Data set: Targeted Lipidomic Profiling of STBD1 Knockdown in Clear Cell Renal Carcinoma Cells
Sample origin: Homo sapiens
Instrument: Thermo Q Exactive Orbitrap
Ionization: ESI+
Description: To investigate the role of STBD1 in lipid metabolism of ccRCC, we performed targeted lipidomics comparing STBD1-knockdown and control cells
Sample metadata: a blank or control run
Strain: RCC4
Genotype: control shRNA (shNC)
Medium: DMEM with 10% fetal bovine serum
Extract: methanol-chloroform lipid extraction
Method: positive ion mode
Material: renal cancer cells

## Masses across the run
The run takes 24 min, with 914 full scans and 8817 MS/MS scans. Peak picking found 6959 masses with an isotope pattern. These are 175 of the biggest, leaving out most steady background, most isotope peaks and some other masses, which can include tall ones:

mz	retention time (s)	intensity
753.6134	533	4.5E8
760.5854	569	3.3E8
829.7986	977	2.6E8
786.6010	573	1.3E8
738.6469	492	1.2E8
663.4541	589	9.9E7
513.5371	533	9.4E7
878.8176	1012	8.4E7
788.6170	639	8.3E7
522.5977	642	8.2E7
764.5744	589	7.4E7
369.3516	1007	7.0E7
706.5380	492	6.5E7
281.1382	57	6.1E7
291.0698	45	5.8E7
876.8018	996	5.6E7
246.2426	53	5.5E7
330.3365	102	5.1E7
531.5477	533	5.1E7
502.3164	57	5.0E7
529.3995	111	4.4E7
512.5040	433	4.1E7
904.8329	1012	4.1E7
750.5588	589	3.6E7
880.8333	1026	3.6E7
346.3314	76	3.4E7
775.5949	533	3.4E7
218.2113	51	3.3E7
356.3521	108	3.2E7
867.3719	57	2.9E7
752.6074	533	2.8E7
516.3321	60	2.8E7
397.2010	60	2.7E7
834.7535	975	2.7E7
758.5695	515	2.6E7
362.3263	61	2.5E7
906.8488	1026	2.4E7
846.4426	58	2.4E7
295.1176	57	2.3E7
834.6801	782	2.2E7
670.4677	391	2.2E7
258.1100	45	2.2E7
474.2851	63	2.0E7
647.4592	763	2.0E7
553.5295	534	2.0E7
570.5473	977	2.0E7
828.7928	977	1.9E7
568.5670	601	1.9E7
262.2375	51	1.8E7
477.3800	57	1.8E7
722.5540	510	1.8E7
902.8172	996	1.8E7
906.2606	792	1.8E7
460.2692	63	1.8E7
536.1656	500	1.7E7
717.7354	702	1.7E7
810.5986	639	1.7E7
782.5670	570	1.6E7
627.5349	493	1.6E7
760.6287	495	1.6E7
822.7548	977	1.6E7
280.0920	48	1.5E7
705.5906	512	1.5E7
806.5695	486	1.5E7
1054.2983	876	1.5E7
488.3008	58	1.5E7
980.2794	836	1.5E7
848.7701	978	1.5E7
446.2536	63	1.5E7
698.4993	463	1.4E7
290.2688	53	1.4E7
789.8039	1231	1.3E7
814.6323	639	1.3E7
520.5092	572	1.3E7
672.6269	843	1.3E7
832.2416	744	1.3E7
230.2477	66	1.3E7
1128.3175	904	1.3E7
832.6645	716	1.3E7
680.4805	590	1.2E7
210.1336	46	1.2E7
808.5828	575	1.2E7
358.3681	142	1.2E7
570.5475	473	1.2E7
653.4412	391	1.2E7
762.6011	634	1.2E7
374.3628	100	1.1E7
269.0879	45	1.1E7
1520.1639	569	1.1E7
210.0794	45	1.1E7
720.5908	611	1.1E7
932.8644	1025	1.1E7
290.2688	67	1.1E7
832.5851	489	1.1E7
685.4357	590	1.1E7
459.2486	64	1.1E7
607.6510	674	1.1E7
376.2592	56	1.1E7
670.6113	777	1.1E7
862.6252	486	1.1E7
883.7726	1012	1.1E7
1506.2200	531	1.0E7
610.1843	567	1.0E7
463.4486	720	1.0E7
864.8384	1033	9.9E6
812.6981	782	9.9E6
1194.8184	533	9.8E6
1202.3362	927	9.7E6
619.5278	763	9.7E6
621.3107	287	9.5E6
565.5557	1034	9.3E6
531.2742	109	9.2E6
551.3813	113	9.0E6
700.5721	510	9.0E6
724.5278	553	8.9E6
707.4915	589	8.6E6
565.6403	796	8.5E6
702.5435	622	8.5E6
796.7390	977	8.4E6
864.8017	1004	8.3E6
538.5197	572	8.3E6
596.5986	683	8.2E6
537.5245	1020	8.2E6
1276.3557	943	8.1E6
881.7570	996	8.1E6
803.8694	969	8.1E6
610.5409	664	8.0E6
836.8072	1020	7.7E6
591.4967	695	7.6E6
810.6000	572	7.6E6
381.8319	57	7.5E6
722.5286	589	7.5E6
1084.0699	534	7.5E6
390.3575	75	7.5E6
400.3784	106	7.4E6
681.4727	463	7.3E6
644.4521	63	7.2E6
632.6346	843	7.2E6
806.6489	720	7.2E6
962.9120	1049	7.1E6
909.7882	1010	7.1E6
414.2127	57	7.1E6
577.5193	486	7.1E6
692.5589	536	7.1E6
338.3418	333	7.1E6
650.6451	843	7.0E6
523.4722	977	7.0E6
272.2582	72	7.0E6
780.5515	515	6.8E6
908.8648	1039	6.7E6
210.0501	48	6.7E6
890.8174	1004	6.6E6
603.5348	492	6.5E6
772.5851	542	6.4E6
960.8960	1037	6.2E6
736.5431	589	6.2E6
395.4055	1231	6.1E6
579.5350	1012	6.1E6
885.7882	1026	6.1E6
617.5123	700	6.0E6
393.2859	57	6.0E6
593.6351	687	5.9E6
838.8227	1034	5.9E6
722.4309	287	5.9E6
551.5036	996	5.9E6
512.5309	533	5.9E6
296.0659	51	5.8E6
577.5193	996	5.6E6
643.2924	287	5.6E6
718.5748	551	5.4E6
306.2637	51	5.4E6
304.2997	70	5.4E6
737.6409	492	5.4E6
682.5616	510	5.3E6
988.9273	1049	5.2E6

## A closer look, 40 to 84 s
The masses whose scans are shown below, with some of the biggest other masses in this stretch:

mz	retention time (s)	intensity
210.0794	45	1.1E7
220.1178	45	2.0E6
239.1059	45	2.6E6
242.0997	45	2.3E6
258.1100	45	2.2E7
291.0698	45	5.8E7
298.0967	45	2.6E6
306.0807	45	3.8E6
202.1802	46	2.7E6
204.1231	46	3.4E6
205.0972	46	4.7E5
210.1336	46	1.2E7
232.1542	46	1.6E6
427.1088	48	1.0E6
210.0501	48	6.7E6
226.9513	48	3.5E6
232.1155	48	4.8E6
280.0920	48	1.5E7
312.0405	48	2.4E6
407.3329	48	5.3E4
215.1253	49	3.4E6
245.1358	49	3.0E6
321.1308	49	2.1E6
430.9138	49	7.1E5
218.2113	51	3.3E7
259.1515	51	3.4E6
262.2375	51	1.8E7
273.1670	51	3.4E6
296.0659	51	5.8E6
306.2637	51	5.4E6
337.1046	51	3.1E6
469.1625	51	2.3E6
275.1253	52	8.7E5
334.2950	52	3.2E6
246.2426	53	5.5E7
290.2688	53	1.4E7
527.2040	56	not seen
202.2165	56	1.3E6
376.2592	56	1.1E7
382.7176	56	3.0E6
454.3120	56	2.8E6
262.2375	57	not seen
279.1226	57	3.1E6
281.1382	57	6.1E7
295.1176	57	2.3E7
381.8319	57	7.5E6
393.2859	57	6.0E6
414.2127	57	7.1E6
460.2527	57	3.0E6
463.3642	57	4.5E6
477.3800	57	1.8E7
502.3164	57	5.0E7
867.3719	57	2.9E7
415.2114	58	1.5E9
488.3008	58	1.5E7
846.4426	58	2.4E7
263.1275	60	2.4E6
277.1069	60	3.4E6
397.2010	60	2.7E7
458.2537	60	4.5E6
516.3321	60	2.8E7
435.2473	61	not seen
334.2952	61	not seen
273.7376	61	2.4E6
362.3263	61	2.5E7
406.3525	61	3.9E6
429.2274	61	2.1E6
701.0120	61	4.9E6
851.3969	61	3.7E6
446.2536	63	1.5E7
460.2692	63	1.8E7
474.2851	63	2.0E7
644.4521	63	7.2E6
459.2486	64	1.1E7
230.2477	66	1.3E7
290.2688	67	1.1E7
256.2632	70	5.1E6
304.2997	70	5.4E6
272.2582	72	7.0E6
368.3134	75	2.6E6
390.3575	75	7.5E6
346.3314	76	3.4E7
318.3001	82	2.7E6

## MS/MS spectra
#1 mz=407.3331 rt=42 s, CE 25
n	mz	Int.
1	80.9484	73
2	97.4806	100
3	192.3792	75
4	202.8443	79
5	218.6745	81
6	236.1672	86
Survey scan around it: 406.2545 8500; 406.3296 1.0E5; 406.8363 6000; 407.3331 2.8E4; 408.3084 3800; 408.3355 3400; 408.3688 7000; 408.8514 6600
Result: Tentative composition C23H45NNaO3+. The selected precursor is its M+1 isotope peak.

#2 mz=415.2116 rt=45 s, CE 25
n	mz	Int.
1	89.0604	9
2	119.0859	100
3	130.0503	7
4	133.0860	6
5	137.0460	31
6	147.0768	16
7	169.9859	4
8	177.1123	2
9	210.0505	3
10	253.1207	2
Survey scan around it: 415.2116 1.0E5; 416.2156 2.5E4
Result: Tentative composition C24H31O6+.
Peaks:
  137.0460 = C4H9O5+
  119.0859 = C9H11+
Structure candidates, most likely first:
  Schizandrin, COc1cc2c(c(OC)c1OC)-c1c(cc(OC)c(OC)c1OC)CC(C)(O)C(C)C2 as [M+H-H2O]+: 31%
  Dimethyldibenzylidene sorbitol, Cc1ccc(C2OC3COC(c4ccc(C)c(C)c4)OC3C(C(O)CO)O2)cc1C as [M+H]+: 5%
  something else: 64%

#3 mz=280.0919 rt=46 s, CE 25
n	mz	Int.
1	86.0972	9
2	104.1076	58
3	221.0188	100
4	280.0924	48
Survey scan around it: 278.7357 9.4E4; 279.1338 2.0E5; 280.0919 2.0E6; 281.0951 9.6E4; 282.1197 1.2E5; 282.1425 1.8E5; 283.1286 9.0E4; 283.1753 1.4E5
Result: Glycero-3-phosphocholine, C[N+](C)(C)CCOP(=O)([O-])OCC(O)CO; C8H20NO6P, [M+Na]+. No standard was run. Class: Glycerophospholipids.
Peaks:
  280.0924 = precursor
  221.0188 = C5H11NaO6P+ (*CCOP(=O)([O-])OCC(O)CO)
  104.1076 = C5H14NO+ choline
  86.0972 = C5H12N+
Structure candidates for C8H20NO6P [M+Na]+, most likely first:
  Glycero-3-phosphocholine, C[N+](C)(C)CCOP(=O)([O-])OCC(O)CO: 98%
  something else: 2%

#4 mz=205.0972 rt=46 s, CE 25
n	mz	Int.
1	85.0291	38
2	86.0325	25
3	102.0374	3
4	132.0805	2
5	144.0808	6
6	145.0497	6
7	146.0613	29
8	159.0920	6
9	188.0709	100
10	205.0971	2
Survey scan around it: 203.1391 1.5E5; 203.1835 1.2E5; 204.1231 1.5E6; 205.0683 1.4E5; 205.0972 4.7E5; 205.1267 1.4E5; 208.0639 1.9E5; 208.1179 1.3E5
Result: Likely Tryptophan, NC(Cc1c[nH]c2ccccc12)C(=O)O (C11H12N2O2, [M+H]+).
Peaks:
  205.0971 = precursor
  188.0709 = C11H10NO2+
  159.0920 = C10H11N2+ tryptophan immonium
  146.0613 = C9H8NO+
  144.0808 = C10H10N+
  85.0291 = C4H5O2+
Structure candidates for C11H12N2O2 [M+H]+, most likely first:
  Tryptophan, NC(Cc1c[nH]c2ccccc12)C(=O)O: 86%
  something else: 14%

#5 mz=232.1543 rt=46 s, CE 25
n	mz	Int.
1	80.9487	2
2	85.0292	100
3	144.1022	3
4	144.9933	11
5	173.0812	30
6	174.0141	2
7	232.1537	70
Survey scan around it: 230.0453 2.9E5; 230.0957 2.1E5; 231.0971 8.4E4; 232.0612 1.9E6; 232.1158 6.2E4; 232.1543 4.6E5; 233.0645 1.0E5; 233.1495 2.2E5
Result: Neutral losses: C3H9N to 173.0812. Formula candidates: C11H22NO4+, score 0.82. Assuming C11H22NO4+: fragments: 173.0812 C8H13O4+, 85.0292 C4H5O2+. The spectrum may be mixed.

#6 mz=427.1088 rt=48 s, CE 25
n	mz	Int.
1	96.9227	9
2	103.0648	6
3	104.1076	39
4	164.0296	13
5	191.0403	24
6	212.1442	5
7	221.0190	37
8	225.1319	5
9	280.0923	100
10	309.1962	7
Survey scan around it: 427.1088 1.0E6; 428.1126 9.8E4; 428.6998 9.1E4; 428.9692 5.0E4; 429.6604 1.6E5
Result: Small ions: 104.1076 C5H14NO+. Possible markers: 104.1076 (choline). Formula candidates: C19H24ClN2O5S+, score 0.11.

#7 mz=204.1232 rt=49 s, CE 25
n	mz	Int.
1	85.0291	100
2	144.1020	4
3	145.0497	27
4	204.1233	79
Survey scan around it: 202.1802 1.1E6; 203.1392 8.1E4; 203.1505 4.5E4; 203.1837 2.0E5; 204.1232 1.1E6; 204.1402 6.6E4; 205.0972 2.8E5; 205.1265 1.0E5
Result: Composition C9H18NO4+; not identified further.
Peaks:
  204.1233 = precursor
  145.0497 = C6H9O4+
  85.0291 = C4H5O2+

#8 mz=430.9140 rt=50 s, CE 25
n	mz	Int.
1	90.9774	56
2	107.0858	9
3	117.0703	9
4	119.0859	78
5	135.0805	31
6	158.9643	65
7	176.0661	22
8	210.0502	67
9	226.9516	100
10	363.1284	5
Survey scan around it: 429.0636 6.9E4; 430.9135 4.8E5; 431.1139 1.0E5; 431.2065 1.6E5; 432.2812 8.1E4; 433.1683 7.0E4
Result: Small ions: 119.0859 C9H11+, 117.0703 C9H9+, 107.0858 C8H11+.

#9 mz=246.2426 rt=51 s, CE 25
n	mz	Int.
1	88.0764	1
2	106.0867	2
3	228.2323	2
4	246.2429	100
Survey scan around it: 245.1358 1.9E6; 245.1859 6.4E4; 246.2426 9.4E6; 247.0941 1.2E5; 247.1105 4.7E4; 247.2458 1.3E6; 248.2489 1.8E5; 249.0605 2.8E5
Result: Composition C14H32NO2+; not identified further.

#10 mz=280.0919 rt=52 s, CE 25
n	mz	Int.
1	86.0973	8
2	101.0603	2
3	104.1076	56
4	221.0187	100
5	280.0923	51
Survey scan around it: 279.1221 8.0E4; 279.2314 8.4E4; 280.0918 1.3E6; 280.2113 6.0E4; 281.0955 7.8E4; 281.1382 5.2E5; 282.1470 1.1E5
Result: Glycero-3-phosphocholine, C[N+](C)(C)CCOP(=O)([O-])OCC(O)CO; C8H20NO6P, [M+Na]+. No standard was run.

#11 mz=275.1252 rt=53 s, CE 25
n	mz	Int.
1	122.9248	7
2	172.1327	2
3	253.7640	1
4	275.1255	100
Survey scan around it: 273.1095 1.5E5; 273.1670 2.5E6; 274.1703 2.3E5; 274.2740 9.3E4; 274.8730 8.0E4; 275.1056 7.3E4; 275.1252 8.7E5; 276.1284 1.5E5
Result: Tentative composition C11H24KO5+. Another ion of the same compound would help confirm this.

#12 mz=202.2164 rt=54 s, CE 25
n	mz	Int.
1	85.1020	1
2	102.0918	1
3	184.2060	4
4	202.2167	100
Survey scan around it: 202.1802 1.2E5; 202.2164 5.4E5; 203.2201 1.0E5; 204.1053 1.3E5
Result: Composition C12H28NO+; not identified further. A better scan would help confirm this.
Peaks:
  202.2167 = precursor
  184.2060 = C12H26N+
  102.0918 = C5H12NO+
  85.1020 = C6H13+

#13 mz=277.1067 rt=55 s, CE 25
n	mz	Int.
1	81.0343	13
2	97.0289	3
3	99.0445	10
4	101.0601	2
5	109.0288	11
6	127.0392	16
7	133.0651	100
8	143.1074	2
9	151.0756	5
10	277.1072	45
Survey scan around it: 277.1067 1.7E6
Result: Composition C15H17O5+; not identified further.
Peaks:
  277.1072 = precursor
  151.0756 = C9H11O2+
  133.0651 = C9H9O+
  127.0392 = C6H7O3+
  109.0288 = C6H5O2+
  99.0445 = C5H7O2+
  81.0343 = C5H5O+

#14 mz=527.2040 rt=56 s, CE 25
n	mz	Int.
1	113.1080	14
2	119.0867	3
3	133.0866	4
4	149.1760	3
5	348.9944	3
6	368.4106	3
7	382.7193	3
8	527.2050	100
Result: Small ions: 133.0866 C6H13O3+, 113.1080 C6H13N2+. Possible markers: 133.0866 (polyethylene glycol unit).

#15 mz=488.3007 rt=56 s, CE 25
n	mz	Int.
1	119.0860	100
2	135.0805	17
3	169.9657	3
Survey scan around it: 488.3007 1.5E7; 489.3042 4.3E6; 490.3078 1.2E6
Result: Tentative composition C28H42NO6+.
Peaks:
  135.0805 = C9H11O+
  119.0860 = C9H11+

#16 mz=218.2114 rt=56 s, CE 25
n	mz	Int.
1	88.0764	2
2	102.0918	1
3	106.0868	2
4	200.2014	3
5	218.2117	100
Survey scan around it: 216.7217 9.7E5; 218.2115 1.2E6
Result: Composition C12H28NO2+; not identified further.
Peaks:
  218.2117 = precursor
  200.2014 = C12H26NO+

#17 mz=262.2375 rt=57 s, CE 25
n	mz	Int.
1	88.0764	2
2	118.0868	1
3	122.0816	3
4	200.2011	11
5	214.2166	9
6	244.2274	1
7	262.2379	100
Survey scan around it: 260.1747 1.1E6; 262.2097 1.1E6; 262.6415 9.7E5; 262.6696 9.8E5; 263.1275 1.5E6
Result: Tentatively 2-[2-(2-hydroxyethoxy)ethyl-octylamino]ethanol, CCCCCCCCN(CCO)CCOCCO (C14H31NO3, [M+H]+). A better scan would help confirm this.
Peaks:
  262.2379 = precursor
  200.2011 = C12H26NO+
  122.0816 = C4H12NO3+
  118.0868 = C5H12NO2+
  88.0764 = C4H10NO+
Structure candidates for C14H31NO3 [M+H]+, most likely first:
  2-[2-(2-hydroxyethoxy)ethyl-octylamino]ethanol, CCCCCCCCN(CCO)CCOCCO: 59%
  something else: 41%

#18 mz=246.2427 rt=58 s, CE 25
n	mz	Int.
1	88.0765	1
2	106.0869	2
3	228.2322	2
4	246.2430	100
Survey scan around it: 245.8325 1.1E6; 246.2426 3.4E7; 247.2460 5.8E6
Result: Composition C14H32NO2+; not identified further.

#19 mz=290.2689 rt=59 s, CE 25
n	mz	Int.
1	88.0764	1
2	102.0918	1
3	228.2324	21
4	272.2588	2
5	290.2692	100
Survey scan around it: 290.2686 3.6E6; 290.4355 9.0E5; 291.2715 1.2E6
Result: Ion C16H36NO3+, likely [M+H]+ of C16H35NO3; structure open.
Peaks:
  290.2692 = precursor
  228.2324 = C14H30NO+
  88.0764 = C4H10NO+
Structure candidates for C16H35NO3 [M+H]+, most likely first:
  N,N-bis(2-hydroxyethyl)dodecan-1-amine oxide, CCCCCCCCCCCC[N+]([O-])(CCO)CCO: 23%
  2-[decyl-[2-(2-hydroxyethoxy)ethyl]amino]ethanol, CCCCCCCCCCN(CCO)CCOCCO: 21%
  1-[bis(2-hydroxyethyl)amino]dodecan-2-ol, CCCCCCCCCCC(O)CN(CCO)CCO: 5%
  something else: 51%

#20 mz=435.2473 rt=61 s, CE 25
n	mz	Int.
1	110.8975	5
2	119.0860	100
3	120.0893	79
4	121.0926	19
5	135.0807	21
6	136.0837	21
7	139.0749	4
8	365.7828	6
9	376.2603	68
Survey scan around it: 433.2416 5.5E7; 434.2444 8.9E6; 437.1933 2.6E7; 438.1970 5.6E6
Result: Small ions: 135.0807 C9H11O+, 119.0860 C9H11+.

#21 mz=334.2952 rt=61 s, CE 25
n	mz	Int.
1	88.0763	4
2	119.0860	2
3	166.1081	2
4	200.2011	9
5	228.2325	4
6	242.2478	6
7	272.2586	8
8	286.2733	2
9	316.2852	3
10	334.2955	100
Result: Composition C18H40NO4+; not identified further.
Peaks:
  334.2955 = precursor
  316.2852 = C18H38NO3+
  228.2325 = C14H30NO+
  200.2011 = C12H26NO+
  166.1081 = C6H16NO4+
  119.0860 = C9H11+
  88.0763 = C4H10NO+
Structure candidates for C18H40NO4 [M]+, most likely first:
  CCCCCCCCCCCC[N+](CCO)(CCO)CC(O)O (in silico): 11%
  CCCCCCCCCCCC[N+](CO)(CCO)CC(O)CO (in silico): 3%
  CCCCCCCCCCCC[N+](CCO)(CCO)OCCO (in silico): 3%
  something else: 83%

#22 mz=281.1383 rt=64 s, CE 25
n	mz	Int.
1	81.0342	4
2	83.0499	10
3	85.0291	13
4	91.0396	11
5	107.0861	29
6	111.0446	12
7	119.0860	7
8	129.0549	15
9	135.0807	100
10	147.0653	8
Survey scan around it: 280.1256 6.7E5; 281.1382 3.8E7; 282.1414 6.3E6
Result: Composition C15H21O5+; not identified further.
Peaks:
  147.0653 = C6H11O4+
  135.0807 = C9H11O+
  129.0549 = C6H9O3+
  119.0860 = C9H11+
  111.0446 = C6H7O2+
  107.0861 = C8H11+
  91.0396 = C3H7O3+
  85.0291 = C4H5O2+
  83.0499 = C5H7O+
  81.0342 = C5H5O+
Structure candidates for C15H22O6 [M+H-H2O]+, most likely first:
  Cc1ccc(C2OC(CO)C(O)C(C(O)CO)O2)cc1C: 9%
  Cc1ccc(C2OCC(O)C(C(O)C(O)CO)O2)c(C)c1: 5%
  something else: 86%

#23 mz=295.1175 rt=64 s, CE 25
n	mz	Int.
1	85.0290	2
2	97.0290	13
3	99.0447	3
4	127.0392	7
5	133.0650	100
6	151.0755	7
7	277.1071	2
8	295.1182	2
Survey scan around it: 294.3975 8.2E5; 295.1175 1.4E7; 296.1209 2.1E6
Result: Composition C15H19O6+; not identified further.
Peaks:
  295.1182 = precursor
  151.0755 = C9H11O2+
  133.0650 = C9H9O+
  127.0392 = C6H7O3+
  97.0290 = C5H5O2+

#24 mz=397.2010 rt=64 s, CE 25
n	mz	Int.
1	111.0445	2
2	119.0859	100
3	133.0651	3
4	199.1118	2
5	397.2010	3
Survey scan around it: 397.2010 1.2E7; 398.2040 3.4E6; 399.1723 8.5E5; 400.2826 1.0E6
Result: Composition C24H29O5+; not identified further.
Peaks:
  397.2010 = precursor
  119.0859 = C9H11+

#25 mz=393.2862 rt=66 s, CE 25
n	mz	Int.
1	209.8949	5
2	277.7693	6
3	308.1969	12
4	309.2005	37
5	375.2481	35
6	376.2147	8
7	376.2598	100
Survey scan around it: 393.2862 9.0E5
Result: Tentative composition C21H37N4O3+.

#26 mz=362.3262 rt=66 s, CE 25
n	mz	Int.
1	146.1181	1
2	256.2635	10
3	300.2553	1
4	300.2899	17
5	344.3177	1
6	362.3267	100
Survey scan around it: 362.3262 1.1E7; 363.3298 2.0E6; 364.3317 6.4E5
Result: Composition C20H44NO4+; not identified further.

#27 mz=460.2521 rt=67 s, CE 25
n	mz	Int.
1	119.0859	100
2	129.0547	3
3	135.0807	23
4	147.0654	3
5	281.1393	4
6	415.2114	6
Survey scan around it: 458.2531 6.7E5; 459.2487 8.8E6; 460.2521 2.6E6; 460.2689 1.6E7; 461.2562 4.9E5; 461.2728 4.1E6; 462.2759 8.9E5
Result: Small ions: 135.0807 C9H11O+, 119.0859 C9H11+. The spectrum may be mixed.

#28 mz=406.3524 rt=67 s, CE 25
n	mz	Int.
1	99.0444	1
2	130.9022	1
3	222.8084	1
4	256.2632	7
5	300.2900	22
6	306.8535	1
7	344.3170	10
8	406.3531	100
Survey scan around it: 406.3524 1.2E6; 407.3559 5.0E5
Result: Ion C22H48NO5+, likely [M+H]+ of C22H47NO5; structure open.

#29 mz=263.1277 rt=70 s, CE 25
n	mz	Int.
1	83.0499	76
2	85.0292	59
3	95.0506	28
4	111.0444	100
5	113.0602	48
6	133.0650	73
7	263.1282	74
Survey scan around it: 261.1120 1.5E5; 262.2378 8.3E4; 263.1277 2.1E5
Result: Composition C15H19O4+; not identified further.
Peaks:
  263.1282 = precursor
  133.0650 = C9H9O+
  113.0602 = C6H9O2+
  111.0444 = C6H7O2+
  95.0506 = C6H7O+
  85.0292 = C4H5O2+
  83.0499 = C5H7O+

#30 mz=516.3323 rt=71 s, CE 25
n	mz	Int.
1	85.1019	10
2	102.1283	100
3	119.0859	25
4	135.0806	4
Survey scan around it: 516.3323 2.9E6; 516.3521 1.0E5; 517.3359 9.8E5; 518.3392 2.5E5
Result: The ion is best explained as C30H46NO6+.
Peaks:
  135.0806 = C9H11O+
  119.0859 = C9H11+
  102.1283 = C6H16N+
  85.1019 = C6H13+

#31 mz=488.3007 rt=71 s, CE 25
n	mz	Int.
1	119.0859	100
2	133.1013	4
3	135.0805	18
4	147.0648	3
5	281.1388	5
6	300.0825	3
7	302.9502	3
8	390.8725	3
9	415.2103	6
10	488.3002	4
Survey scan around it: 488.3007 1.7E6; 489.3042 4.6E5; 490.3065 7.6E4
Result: Composition C28H42NO6+; not identified further.
Peaks:
  488.3002 = precursor
  135.0805 = C9H11O+
  119.0859 = C9H11+

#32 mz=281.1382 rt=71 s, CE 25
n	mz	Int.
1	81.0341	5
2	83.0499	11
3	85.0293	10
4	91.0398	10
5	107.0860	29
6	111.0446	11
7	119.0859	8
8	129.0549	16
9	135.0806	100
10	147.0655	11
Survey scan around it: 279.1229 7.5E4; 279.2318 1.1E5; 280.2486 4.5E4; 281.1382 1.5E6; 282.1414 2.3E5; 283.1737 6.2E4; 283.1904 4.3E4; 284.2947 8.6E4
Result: Composition C15H21O5+; not identified further.
Peaks:
  147.0655 = C6H11O4+
  135.0806 = C9H11O+
  129.0549 = C6H9O3+
  119.0859 = C9H11+
  111.0446 = C6H7O2+
  107.0860 = C8H11+
  91.0398 = C3H7O3+
  85.0293 = C4H5O2+
  83.0499 = C5H7O+
  81.0341 = C5H5O+
Structure candidates for C15H22O6 [M+H-H2O]+, most likely first:
  Cc1ccc(C2OC(CO)C(O)C(C(O)CO)O2)cc1C: 9%
  Cc1ccc(C2OCC(O)C(C(O)C(O)CO)O2)c(C)c1: 5%
  something else: 86%

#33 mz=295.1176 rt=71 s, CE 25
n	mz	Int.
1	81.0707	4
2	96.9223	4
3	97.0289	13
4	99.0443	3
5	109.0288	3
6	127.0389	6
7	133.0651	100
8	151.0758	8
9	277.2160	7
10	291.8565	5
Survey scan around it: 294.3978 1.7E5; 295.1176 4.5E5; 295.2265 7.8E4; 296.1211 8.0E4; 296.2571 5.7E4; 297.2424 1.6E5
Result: Composition C15H19O6+; not identified further.
Peaks:
  151.0758 = C9H11O2+
  133.0651 = C9H9O+
  127.0389 = C6H7O3+
  97.0289 = C5H5O2+

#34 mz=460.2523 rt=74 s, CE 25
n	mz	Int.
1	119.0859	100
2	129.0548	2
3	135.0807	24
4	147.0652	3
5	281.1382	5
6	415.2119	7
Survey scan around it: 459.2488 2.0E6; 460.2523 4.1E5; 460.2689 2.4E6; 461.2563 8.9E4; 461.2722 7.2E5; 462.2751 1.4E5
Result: Formula candidates: C20H39NNaO9+, score 0.55. Top candidate: [M+Na]+ of C20H39NO9. Assuming C20H39NNaO9+: fragments: 281.1382 C13H22NaO5+, 135.0807 C9H11O+, 119.0859 C9H11+. The spectrum may be mixed.

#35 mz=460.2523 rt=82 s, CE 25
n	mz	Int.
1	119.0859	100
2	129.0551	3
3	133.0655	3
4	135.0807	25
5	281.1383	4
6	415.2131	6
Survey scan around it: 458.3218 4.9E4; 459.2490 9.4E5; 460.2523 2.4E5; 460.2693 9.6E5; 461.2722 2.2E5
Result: Formula candidates: C20H39NNaO9+, score 0.54. Top candidate: [M+Na]+ of C20H39NO9. Assuming C20H39NNaO9+: peaks explained: 281.1383 C13H22NaO5+, 135.0807 C9H11O+, 119.0859 C9H11+. The spectrum may be mixed.

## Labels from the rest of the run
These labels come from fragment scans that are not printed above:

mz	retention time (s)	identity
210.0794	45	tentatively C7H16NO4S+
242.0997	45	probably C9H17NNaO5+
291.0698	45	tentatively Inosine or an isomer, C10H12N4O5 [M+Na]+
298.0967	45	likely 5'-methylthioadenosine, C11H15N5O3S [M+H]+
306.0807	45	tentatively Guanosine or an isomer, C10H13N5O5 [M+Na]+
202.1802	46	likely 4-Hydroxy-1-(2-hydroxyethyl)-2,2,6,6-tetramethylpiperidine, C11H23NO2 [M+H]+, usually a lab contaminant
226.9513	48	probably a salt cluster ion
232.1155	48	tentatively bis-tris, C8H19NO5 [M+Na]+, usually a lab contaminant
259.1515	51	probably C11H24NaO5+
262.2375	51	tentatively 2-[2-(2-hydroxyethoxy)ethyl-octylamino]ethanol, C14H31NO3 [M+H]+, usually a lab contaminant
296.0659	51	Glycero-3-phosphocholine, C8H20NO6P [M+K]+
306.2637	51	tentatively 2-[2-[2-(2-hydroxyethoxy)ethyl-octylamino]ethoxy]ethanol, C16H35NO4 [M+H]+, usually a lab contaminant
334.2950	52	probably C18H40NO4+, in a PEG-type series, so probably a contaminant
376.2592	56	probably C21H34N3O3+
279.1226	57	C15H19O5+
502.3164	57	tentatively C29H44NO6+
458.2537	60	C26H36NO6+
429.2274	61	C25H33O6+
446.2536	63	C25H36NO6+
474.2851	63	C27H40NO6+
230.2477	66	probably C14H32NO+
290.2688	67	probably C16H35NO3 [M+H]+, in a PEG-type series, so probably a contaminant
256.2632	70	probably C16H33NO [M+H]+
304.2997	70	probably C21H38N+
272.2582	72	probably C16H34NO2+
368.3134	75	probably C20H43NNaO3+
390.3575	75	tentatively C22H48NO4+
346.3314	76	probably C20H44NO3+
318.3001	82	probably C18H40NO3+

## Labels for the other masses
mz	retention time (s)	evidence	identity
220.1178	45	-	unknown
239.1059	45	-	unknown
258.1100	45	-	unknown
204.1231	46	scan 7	C9H18NO4+
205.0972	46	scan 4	likely Tryptophan, C11H12N2O2 [M+H]+
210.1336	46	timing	probably [M+H]+ of the molecule that gives 232.1155 (tentatively bis-tris), usually a lab contaminant
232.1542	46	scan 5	unknown
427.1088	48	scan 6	unknown
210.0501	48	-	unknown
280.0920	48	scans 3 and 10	Glycero-3-phosphocholine, C8H20NO6P [M+Na]+
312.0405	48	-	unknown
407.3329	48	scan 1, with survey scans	probably an isotope peak of 406.3293
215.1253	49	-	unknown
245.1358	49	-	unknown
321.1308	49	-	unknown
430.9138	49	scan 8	unknown
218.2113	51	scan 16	C12H28NO2+
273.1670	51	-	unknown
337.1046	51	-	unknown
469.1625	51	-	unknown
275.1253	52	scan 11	tentatively C11H24KO5+
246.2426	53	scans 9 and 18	C14H32NO2+, in a PEG-type series, so probably a contaminant
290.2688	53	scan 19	probably C16H35NO3 [M+H]+, in a PEG-type series, so probably a contaminant
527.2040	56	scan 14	unknown
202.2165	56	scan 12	probably C12H28NO+, in a PEG-type series, so probably a contaminant
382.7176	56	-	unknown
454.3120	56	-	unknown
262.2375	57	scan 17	tentatively 2-[2-(2-hydroxyethoxy)ethyl-octylamino]ethanol, C14H31NO3 [M+H]+, usually a lab contaminant (not in the survey scan, so doubtful)
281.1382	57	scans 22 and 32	C15H21O5+
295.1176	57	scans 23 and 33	C15H19O6+
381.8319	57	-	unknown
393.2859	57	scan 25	tentatively C21H37N4O3+
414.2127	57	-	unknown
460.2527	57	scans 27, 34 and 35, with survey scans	probably an isotope peak of 458.2537
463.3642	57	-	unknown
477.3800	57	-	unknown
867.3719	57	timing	probably [2M+K]+ of the molecule that gives 415.2114 (tentatively C24H30O6)
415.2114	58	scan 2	tentatively C24H31O6+, which with 846.4426 and 867.3719 fits [M+H]+ of C24H30O6
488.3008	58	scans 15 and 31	tentatively C28H42NO6+
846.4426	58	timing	probably [2M+NH4]+ of the molecule that gives 415.2114 (tentatively C24H30O6)
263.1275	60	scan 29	C15H19O4+
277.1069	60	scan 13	C15H17O5+
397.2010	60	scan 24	C24H29O5+
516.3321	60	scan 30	C30H46NO6+
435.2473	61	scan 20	unknown
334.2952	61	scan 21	C18H40NO4+ (not in the survey scan, so doubtful)
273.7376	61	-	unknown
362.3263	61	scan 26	probably C20H44NO4+
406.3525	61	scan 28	probably C22H47NO5 [M+H]+
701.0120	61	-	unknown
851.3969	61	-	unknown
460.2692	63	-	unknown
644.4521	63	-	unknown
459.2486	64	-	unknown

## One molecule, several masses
- At 48 s, 2 masses probably come from one molecule, tentatively bis-tris (C8H19NO5), usually a lab contaminant: 232.1155 [M+Na]+ and 210.1336 [M+H]+.
- At 58 s, 3 masses probably come from one molecule, C24H30O6: 415.2114 [M+H]+, 846.4426 [2M+NH4]+ and 867.3719 [2M+K]+.